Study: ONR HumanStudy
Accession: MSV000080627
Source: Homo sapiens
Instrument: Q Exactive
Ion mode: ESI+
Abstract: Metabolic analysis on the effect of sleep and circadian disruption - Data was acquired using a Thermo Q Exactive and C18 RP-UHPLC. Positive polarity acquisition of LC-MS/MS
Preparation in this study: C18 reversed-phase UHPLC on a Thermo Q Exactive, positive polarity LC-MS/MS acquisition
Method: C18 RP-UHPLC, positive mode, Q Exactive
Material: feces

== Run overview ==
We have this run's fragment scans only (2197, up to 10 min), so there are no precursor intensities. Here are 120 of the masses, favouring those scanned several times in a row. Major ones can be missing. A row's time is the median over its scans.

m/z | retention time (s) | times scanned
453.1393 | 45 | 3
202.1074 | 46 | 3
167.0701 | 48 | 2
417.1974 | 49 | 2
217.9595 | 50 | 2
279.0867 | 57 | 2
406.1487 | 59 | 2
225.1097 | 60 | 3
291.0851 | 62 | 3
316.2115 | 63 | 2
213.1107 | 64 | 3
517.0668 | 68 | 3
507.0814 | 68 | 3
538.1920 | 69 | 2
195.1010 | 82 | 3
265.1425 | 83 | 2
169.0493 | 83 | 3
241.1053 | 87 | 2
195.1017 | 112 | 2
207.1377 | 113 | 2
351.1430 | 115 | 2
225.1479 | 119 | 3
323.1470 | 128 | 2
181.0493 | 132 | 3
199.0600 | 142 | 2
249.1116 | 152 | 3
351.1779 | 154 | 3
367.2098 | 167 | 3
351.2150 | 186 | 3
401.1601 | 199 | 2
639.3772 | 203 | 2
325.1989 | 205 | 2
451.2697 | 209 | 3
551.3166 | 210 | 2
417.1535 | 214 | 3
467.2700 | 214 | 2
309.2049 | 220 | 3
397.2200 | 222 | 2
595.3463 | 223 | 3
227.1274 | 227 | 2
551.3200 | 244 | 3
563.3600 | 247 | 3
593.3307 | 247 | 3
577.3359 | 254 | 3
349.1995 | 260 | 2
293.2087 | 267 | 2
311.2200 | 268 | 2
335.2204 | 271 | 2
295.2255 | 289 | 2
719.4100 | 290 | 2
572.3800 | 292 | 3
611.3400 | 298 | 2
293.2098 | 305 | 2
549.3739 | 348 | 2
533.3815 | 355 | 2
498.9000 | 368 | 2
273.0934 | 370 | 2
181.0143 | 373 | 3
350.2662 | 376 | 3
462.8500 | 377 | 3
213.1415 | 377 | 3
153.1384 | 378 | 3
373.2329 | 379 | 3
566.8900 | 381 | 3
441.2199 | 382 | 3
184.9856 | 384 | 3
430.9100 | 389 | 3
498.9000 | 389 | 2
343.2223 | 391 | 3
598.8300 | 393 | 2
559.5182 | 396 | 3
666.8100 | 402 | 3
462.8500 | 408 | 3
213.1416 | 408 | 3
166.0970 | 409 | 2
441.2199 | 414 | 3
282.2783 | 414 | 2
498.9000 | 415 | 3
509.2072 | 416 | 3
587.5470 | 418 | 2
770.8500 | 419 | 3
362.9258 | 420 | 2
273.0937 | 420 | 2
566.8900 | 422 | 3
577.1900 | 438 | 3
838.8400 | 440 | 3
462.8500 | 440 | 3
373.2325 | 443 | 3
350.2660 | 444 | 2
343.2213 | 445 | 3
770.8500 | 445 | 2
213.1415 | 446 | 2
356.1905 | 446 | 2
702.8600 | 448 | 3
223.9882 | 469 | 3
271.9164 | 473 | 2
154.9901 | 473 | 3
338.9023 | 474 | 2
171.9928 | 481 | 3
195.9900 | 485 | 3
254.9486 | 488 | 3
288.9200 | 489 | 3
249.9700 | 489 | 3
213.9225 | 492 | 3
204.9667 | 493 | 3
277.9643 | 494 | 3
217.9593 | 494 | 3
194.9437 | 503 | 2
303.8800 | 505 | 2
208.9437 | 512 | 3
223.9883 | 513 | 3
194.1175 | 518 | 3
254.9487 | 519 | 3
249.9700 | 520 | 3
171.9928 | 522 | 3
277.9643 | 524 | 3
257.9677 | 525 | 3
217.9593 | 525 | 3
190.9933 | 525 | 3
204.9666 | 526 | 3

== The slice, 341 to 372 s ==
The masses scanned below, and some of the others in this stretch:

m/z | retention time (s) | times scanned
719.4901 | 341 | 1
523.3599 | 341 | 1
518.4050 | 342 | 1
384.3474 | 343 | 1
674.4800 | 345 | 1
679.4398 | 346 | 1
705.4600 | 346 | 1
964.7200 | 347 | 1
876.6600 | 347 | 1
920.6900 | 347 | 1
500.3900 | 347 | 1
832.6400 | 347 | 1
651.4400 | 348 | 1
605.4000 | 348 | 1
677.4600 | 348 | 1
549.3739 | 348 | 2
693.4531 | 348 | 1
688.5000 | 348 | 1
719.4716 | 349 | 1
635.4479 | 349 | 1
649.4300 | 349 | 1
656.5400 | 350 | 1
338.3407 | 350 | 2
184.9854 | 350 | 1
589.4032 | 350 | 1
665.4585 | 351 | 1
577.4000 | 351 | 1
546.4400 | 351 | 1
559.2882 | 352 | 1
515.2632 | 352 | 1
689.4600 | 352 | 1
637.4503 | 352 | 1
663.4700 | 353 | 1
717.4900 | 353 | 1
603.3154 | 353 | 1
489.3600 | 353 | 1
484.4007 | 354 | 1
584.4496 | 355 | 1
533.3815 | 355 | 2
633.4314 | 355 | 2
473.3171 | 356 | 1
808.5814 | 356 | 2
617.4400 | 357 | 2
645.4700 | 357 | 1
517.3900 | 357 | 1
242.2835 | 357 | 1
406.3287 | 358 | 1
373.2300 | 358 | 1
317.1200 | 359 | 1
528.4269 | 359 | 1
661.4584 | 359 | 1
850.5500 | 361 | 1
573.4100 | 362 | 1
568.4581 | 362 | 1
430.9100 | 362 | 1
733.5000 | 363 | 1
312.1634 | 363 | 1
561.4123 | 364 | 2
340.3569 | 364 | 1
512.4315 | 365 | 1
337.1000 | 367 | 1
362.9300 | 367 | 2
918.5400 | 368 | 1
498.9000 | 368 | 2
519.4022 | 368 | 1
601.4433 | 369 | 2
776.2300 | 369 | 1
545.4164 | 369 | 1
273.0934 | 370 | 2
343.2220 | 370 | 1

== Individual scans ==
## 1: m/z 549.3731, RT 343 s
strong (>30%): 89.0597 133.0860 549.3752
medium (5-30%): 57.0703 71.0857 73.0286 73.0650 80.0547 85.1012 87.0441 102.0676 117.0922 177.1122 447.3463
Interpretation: Tentative composition C30H54NaO7+.
Annotated peaks: 57.0703 C4H9+; 71.0857 C5H11+; 73.0286 C3H5O2+; 73.0650 C4H9O+; 85.1012 C6H13+; 87.0441 C4H7O2+; 117.0922 C6H13O2+; 549.3752 precursor

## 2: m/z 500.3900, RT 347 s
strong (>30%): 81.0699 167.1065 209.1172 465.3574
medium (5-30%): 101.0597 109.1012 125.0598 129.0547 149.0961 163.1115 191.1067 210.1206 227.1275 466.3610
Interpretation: Likely formula C28H50O6 ([M+NH4]+, ion C28H54NO6+). A better scan would help confirm this. Estimated probability 0.76.
Annotated peaks: 81.0699 C6H9+; 101.0597 C5H9O2+; 109.1012 C8H13+; 125.0598 C7H9O2+; 129.0547 C6H9O3+; 149.0961 C10H13O+; 163.1115 C11H15O+; 167.1065 C10H15O2+; 191.1067 C12H15O2+; 209.1172 C12H17O3+; 227.1275 C12H19O4+; 465.3574 C28H49O5+ loss of H2O + NH3

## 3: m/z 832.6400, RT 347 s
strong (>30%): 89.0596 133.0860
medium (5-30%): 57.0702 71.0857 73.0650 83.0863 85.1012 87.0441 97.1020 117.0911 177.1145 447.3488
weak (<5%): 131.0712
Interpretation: Tentatively CCCCCCCCCCCCCCCCOCCOCCOCCOCCOCCOCCOCCOCCOCCOCCOCCOCCOCCO or a related isomer (C42H86O14, [M+NH4]+). Estimated probability 0.55. Likely class: Organooxygen compounds.
Annotated peaks: 57.0702 C4H9+; 71.0857 C5H11+; 73.0650 C4H9O+; 83.0863 C6H11+; 85.1012 C6H13+; 87.0441 C4H7O2+; 89.0596 C4H9O2+; 97.1020 C7H13+; 117.0911 C6H13O2+; 131.0712 C6H11O3+; 133.0860 C6H13O3+; 447.3488 C28H47O4+

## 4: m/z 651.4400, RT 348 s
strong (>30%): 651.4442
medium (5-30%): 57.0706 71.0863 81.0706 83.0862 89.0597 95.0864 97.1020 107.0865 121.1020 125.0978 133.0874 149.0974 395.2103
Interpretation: Tentative composition C35H64NaO9+.
Annotated peaks: 57.0706 C4H9+; 71.0863 C5H11+; 81.0706 C6H9+; 83.0862 C6H11+; 95.0864 C7H11+; 97.1020 C7H13+; 107.0865 C8H11+; 121.1020 C9H13+; 651.4442 precursor

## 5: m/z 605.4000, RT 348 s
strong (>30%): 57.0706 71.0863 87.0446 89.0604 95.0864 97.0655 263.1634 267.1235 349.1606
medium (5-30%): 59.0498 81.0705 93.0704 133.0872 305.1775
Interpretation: Small ions: 97.0655 C6H9O+, 95.0864 C7H11+, 93.0704 C7H9+, 89.0604 C4H9O2+, 87.0446 C4H7O2+, 81.0705 C6H9+, 71.0863 C5H11+, 59.0498 C3H7O+, 57.0706 C4H9+. Possible markers: 89.0604 (polyethylene glycol unit).

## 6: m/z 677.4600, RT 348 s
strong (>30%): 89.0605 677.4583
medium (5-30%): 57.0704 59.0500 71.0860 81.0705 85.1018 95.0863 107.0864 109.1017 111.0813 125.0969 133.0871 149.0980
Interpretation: Small ions: 111.0813 C7H11O+, 109.1017 C8H13+, 107.0864 C8H11+, 95.0863 C7H11+, 89.0605 C4H9O2+, 85.1018 C6H13+, 81.0705 C6H9+, 71.0860 C5H11+, 59.0500 C3H7O+, 57.0704 C4H9+. Possible markers: 89.0605 (polyethylene glycol unit).

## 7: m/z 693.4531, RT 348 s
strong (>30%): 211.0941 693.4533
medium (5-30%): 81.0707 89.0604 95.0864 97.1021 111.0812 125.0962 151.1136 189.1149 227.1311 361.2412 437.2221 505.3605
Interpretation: Tentative composition C37H66NaO10+.
Annotated peaks: 81.0707 C6H9+; 95.0864 C7H11+; 97.1021 C7H13+; 111.0812 C7H11O+; 211.0941 C9H16NaO4+; 693.4533 precursor

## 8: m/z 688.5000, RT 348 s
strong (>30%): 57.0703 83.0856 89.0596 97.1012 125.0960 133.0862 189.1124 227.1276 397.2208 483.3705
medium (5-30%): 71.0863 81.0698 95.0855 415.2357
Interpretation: Tentative composition C37H70NO10+.
Annotated peaks: 57.0703 C4H9+; 71.0863 C5H11+; 81.0698 C6H9+; 83.0856 C6H11+; 95.0855 C7H11+; 97.1012 C7H13+; 189.1124 C9H17O4+; 227.1276 C12H19O4+; 415.2357 C21H35O8+; 483.3705 C28H51O6+

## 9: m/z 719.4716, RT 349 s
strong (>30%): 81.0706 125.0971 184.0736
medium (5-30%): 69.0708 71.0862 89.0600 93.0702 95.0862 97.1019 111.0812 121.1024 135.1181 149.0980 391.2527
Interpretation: Small ions: 135.1181 C10H15+, 121.1024 C9H13+, 111.0812 C7H11O+, 97.1019 C7H13+, 95.0862 C7H11+, 93.0702 C7H9+, 89.0600 C4H9O2+, 81.0706 C6H9+, 71.0862 C5H11+, 69.0708 C5H9+. Possible markers: 89.0600 (polyethylene glycol unit).

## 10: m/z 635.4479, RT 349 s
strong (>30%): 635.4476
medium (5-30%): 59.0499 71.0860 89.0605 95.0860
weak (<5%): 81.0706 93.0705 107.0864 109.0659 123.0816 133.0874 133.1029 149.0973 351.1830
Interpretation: Small ions: 149.0973 C10H13O+, 109.0659 C7H9O+, 107.0864 C8H11+, 95.0860 C7H11+, 93.0705 C7H9+, 89.0605 C4H9O2+, 81.0706 C6H9+, 71.0860 C5H11+, 59.0499 C3H7O+. Possible markers: 89.0605 (polyethylene glycol unit).

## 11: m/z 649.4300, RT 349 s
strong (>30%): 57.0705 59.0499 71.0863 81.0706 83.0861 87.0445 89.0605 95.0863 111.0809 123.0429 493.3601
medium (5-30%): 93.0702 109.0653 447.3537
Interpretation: Small ions: 95.0863 C7H11+, 93.0702 C7H9+, 89.0605 C4H9O2+, 87.0445 C4H7O2+, 83.0861 C6H11+, 81.0706 C6H9+, 71.0863 C5H11+, 59.0499 C3H7O+, 57.0705 C4H9+. Possible markers: 89.0605 (polyethylene glycol unit).

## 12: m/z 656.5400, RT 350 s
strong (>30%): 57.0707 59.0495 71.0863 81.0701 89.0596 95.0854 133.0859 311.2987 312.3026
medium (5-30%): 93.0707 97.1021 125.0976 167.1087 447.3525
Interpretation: Small ions: 97.1021 C7H13+, 95.0854 C7H11+, 93.0707 C7H9+, 89.0596 C4H9O2+, 81.0701 C6H9+, 71.0863 C5H11+, 59.0495 C3H7O+, 57.0707 C4H9+. Possible markers: 89.0596 (polyethylene glycol unit).

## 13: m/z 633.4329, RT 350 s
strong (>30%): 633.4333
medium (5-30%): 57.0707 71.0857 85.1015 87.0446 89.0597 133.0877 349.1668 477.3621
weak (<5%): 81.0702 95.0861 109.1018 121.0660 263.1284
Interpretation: Tentative composition C35H62NaO8+. This ion alone may not settle the call. Estimated probability 0.62.
Annotated peaks: 57.0707 C4H9+; 71.0857 C5H11+; 81.0702 C6H9+; 85.1015 C6H13+; 87.0446 C4H7O2+; 95.0861 C7H11+; 109.1018 C8H13+; 121.0660 C8H9O+; 263.1284 C15H19O4+; 633.4333 precursor

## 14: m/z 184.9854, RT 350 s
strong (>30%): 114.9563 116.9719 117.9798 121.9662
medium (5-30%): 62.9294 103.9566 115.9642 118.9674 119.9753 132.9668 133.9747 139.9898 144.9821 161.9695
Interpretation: Reads as inorganic or metal-containing ion. Estimated probability 0.80.

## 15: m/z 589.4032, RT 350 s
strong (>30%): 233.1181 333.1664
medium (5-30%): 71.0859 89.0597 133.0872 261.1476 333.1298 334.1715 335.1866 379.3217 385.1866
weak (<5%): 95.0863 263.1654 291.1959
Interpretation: Tentative composition C33H58NaO7+. A better scan would help confirm this. Estimated probability 0.70.
Annotated peaks: 71.0859 C5H11+; 95.0863 C7H11+; 233.1181 C14H17O3+; 263.1654 C16H23O3+; 291.1959 C18H27O3+; 333.1298 C16H22NaO6+; 333.1664 C17H26NaO5+; 335.1866 C19H27O5+; 379.3217 C24H43O3+

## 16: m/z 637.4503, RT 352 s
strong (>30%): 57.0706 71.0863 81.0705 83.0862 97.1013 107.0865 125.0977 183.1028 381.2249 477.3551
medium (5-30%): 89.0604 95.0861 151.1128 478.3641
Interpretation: Small ions: 151.1128 C10H15O+, 107.0865 C8H11+, 97.1013 C7H13+, 95.0861 C7H11+, 89.0604 C4H9O2+, 83.0862 C6H11+, 81.0705 C6H9+, 71.0863 C5H11+, 57.0706 C4H9+. Possible markers: 89.0604 (polyethylene glycol unit).

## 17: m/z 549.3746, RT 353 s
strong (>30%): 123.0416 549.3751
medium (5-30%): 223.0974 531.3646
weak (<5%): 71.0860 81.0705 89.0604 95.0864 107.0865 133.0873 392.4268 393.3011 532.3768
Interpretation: Tentative composition C30H54NaO7+. Estimated probability 0.51.
Annotated peaks: 71.0860 C5H11+; 95.0864 C7H11+; 123.0416 C5H8NaO2+; 223.0974 C12H15O4+; 393.3011 C24H41O4+; 531.3646 C30H52NaO6+ loss of H2O; 549.3751 precursor

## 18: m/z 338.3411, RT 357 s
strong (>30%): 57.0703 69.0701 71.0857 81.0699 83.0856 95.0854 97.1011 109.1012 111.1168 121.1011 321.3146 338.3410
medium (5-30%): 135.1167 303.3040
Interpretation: Likely formula C22H43NO ([M+H]+, ion C22H44NO+). Estimated probability 0.94. Likely class: Fatty Acyls.
Annotated peaks: 57.0703 C4H9+; 69.0701 C5H9+; 71.0857 C5H11+; 81.0699 C6H9+; 83.0856 C6H11+; 95.0854 C7H11+; 97.1011 C7H13+; 109.1012 C8H13+; 111.1168 C8H15+; 121.1011 C9H13+; 135.1167 C10H15+; 303.3040 C22H39+ loss of H2O + NH3; 321.3146 C22H41O+ loss of NH3; 338.3410 precursor

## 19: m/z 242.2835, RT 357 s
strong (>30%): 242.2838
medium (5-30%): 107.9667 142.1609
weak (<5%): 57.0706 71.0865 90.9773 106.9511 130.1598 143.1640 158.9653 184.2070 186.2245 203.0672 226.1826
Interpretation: Composition C16H36N+; not identified further.

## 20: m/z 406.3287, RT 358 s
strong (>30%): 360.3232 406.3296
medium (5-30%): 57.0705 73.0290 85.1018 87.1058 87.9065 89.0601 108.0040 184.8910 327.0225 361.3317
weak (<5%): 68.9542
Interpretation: Tentative composition C25H44NO3+. A better scan would help confirm this. Estimated probability 0.66.
Annotated peaks: 57.0705 C4H9+; 73.0290 C3H5O2+; 85.1018 C6H13+; 360.3232 C24H42NO+ loss of CH2O2; 406.3296 precursor
Possible structures for C25H43NO3 [M+H]+ (probability): 2-amino-3-(4-hexadecoxyphenyl)propanoic acid, CCCCCCCCCCCCCCCCOc1ccc(CC(N)C(=O)O)cc1, p=0.13; 2-(hexadecylamino)-3-(4-hydroxyphenyl)propanoic acid, CCCCCCCCCCCCCCCCNC(Cc1ccc(O)cc1)C(=O)O, p=0.06; something else, p=0.81

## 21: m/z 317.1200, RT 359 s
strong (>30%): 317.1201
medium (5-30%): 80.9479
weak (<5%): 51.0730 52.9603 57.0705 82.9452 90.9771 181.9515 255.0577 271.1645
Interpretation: Tentative composition C12H22NaO8+. This ion alone may not settle the call.

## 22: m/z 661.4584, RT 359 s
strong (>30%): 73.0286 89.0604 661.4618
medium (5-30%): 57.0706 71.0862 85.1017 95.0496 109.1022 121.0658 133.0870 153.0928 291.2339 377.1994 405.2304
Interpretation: Small ions: 121.0658 C8H9O+, 109.1022 C8H13+, 89.0604 C4H9O2+, 85.1017 C6H13+, 73.0286 C3H5O2+, 71.0862 C5H11+, 57.0706 C4H9+. Possible markers: 89.0604 (polyethylene glycol unit).

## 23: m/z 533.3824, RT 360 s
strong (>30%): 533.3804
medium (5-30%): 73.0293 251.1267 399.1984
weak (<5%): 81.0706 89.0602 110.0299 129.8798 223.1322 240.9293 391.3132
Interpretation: Likely formula C30H54O6 ([M+Na]+, ion C30H54NaO6+). This ion alone may not settle the call. Estimated probability 0.89.
Annotated peaks: 73.0293 C3H5O2+; 81.0706 C6H9+; 533.3804 precursor

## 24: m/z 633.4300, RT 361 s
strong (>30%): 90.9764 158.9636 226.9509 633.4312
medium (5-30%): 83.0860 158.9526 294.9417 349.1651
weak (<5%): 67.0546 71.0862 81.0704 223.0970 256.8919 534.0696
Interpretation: Tentative composition C35H62NaO8+. This ion alone may not settle the call. Much of the strong signal is not assigned to this ion.

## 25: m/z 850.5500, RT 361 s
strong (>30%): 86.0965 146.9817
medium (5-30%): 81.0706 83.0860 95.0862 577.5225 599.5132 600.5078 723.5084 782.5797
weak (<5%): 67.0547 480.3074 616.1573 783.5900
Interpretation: Tentative composition C45H80NNaO10P+. What was isolated is the M+2 isotope of that ion. Estimated probability 0.52.

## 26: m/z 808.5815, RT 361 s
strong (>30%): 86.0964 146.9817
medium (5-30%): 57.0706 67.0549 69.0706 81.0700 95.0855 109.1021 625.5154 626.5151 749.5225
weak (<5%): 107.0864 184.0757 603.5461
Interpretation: Likely formula C44H84NO8P ([M+Na]+, ion C44H84NNaO8P+). Estimated probability 0.71. Likely class: Glycerophospholipids.
Annotated peaks: 57.0706 C4H9+; 67.0549 C5H7+; 69.0706 C5H9+; 81.0700 C6H9+; 86.0964 C5H12N+; 95.0855 C7H11+; 107.0864 C8H11+; 109.1021 C8H13+; 146.9817 C2H5NaO4P+; 184.0757 C12H10NO+

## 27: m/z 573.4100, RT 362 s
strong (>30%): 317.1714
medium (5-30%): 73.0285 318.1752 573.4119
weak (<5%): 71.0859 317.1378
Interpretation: Likely formula C33H58O6 ([M+Na]+, ion C33H58NaO6+). Estimated probability 0.88.
Annotated peaks: 73.0285 C3H5O2+; 317.1378 C16H22NaO5+; 317.1714 C17H26NaO4+; 573.4119 precursor

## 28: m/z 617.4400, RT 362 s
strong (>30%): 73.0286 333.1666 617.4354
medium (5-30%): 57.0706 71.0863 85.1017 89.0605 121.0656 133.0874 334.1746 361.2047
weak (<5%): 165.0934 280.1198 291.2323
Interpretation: Likely formula C35H62O7 ([M+Na]+, ion C35H62NaO7+). This ion alone may not settle the call. Estimated probability 0.84.
Annotated peaks: 57.0706 C4H9+; 71.0863 C5H11+; 73.0286 C3H5O2+; 85.1017 C6H13+; 121.0656 C8H9O+; 291.2323 C19H31O2+; 333.1666 C17H26NaO5+; 617.4354 precursor

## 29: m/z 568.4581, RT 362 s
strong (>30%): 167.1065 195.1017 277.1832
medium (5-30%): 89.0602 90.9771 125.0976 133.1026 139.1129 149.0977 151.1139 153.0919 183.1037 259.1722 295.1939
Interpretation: Elutes with scan 27, and the two masses fit one molecule, C33H58O6, as [M+Na]+ there and [M+NH4]+ here. That would make the ion C33H62NO6+.
Annotated peaks: 139.1129 C9H15O+; 153.0919 C9H13O2+; 167.1065 C10H15O2+; 195.1017 C11H15O3+

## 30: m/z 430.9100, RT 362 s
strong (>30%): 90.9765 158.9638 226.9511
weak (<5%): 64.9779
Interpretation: Reads as salt cluster ion. Estimated probability 0.80.

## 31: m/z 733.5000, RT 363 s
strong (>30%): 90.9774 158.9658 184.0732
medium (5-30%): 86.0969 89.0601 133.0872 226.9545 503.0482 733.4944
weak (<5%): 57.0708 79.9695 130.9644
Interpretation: Small ions: 89.0601 C4H9O2+, 86.0969 C5H12N+.

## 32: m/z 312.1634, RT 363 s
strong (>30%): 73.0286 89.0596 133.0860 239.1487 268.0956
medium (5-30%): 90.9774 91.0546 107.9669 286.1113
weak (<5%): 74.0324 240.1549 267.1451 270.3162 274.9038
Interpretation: Likely formula C12H22O8 ([M+NH4]+, ion C12H26NO8+). Estimated probability 0.82.
Annotated peaks: 73.0286 C3H5O2+; 89.0596 C4H9O2+; 91.0546 C7H7+; 133.0860 C6H13O3+; 239.1487 C10H23O6+ loss of C2H3NO2; 267.1451 C11H23O7+ loss of CH3NO
Possible structures for C12H22O8 [M+NH4]+ (probability): O=COCCOCCOCCOCCOCCOC=O (in silico), p=0.16; O=C(O)CCOCCOCCOCCOCCC(=O)O, p=0.05; something else, p=0.79

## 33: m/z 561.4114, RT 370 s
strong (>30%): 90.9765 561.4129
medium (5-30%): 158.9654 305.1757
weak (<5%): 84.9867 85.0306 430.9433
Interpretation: Tentative composition C32H58NaO6+. This ion alone may not settle the call.

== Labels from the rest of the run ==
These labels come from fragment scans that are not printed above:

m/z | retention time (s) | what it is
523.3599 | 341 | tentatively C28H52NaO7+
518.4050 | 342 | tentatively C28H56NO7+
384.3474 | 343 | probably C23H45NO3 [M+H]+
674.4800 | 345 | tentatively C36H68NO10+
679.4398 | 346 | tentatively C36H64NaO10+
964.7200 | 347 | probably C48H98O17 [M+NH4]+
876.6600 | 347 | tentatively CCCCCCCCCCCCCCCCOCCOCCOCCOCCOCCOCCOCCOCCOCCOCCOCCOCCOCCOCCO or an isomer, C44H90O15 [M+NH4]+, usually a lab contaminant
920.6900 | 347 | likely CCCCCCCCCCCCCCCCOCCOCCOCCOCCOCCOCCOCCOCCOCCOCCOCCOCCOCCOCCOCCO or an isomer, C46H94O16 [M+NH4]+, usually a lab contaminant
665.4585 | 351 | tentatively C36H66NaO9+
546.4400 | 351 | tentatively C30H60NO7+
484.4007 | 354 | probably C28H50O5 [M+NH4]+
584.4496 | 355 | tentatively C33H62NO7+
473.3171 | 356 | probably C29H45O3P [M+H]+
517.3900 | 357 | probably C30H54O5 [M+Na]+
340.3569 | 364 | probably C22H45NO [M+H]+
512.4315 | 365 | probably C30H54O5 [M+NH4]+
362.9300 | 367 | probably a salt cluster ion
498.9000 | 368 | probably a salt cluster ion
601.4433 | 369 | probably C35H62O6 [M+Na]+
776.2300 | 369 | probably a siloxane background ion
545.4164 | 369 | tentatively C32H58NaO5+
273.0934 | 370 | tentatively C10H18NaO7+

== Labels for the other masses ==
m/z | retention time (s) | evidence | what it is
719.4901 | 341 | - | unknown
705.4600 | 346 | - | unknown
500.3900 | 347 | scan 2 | probably C28H50O6 [M+NH4]+
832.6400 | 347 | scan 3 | tentatively CCCCCCCCCCCCCCCCOCCOCCOCCOCCOCCOCCOCCOCCOCCOCCOCCOCCOCCO or an isomer, C42H86O14 [M+NH4]+, usually a lab contaminant
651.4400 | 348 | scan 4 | tentatively C35H64NaO9+
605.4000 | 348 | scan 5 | unknown
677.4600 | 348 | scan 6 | unknown
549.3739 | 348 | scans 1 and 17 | tentatively C30H54NaO7+
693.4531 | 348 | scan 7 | tentatively C37H66NaO10+
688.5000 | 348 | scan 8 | tentatively C37H70NO10+
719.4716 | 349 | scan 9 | unknown
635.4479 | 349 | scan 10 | unknown
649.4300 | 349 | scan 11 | unknown
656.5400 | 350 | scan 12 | unknown
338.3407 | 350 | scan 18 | probably C22H43NO [M+H]+
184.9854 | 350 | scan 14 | probably an inorganic or metal-containing ion
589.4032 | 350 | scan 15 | tentatively C33H58NaO7+
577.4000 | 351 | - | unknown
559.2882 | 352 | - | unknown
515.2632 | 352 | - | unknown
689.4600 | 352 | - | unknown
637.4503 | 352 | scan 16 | unknown
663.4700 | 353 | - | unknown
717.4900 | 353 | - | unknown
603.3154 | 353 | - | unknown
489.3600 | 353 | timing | probably [M+Na]+ of the molecule that gives 484.4007 (C28H50O5)
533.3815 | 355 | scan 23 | probably C30H54O6 [M+Na]+
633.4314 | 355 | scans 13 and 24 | tentatively C35H62NaO8+
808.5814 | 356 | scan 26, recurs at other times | probably C44H84NO8P [M+Na]+ (perhaps background, or a peak's tail)
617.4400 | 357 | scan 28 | probably C35H62O7 [M+Na]+
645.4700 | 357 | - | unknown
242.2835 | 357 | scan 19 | probably C16H36N+
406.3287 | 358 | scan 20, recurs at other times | tentatively C25H44NO3+ (perhaps background, or a peak's tail)
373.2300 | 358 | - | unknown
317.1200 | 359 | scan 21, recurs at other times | tentatively C12H22NaO8+ (perhaps background, or a peak's tail)
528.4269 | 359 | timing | probably [M+NH4]+ of the molecule that gives 533.3815 (C30H54O6)
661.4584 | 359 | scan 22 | unknown
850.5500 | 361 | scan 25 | perhaps an isotope peak of C45H80NNaO10P+
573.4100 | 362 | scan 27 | probably C33H58O6 [M+Na]+
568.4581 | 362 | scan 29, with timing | probably [M+NH4]+ of the molecule that gives 573.4100 (C33H58O6)
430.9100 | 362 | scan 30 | probably a salt cluster ion
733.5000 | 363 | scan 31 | unknown
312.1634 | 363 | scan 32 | probably C12H22O8 [M+NH4]+
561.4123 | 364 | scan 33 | tentatively C32H58NaO6+
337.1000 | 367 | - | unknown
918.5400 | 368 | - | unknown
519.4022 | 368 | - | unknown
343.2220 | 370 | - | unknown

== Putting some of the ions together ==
- At 354 s, 2 masses probably come from one molecule, C28H50O5: 484.4007 [M+NH4]+ and 489.3600 [M+Na]+.
- At 355 s, 2 masses probably come from one molecule, C30H54O6: 533.3815 [M+Na]+ and 528.4269 [M+NH4]+.
- At 362 s, 2 masses probably come from one molecule, C33H58O6: 573.4100 [M+Na]+ and 568.4581 [M+NH4]+.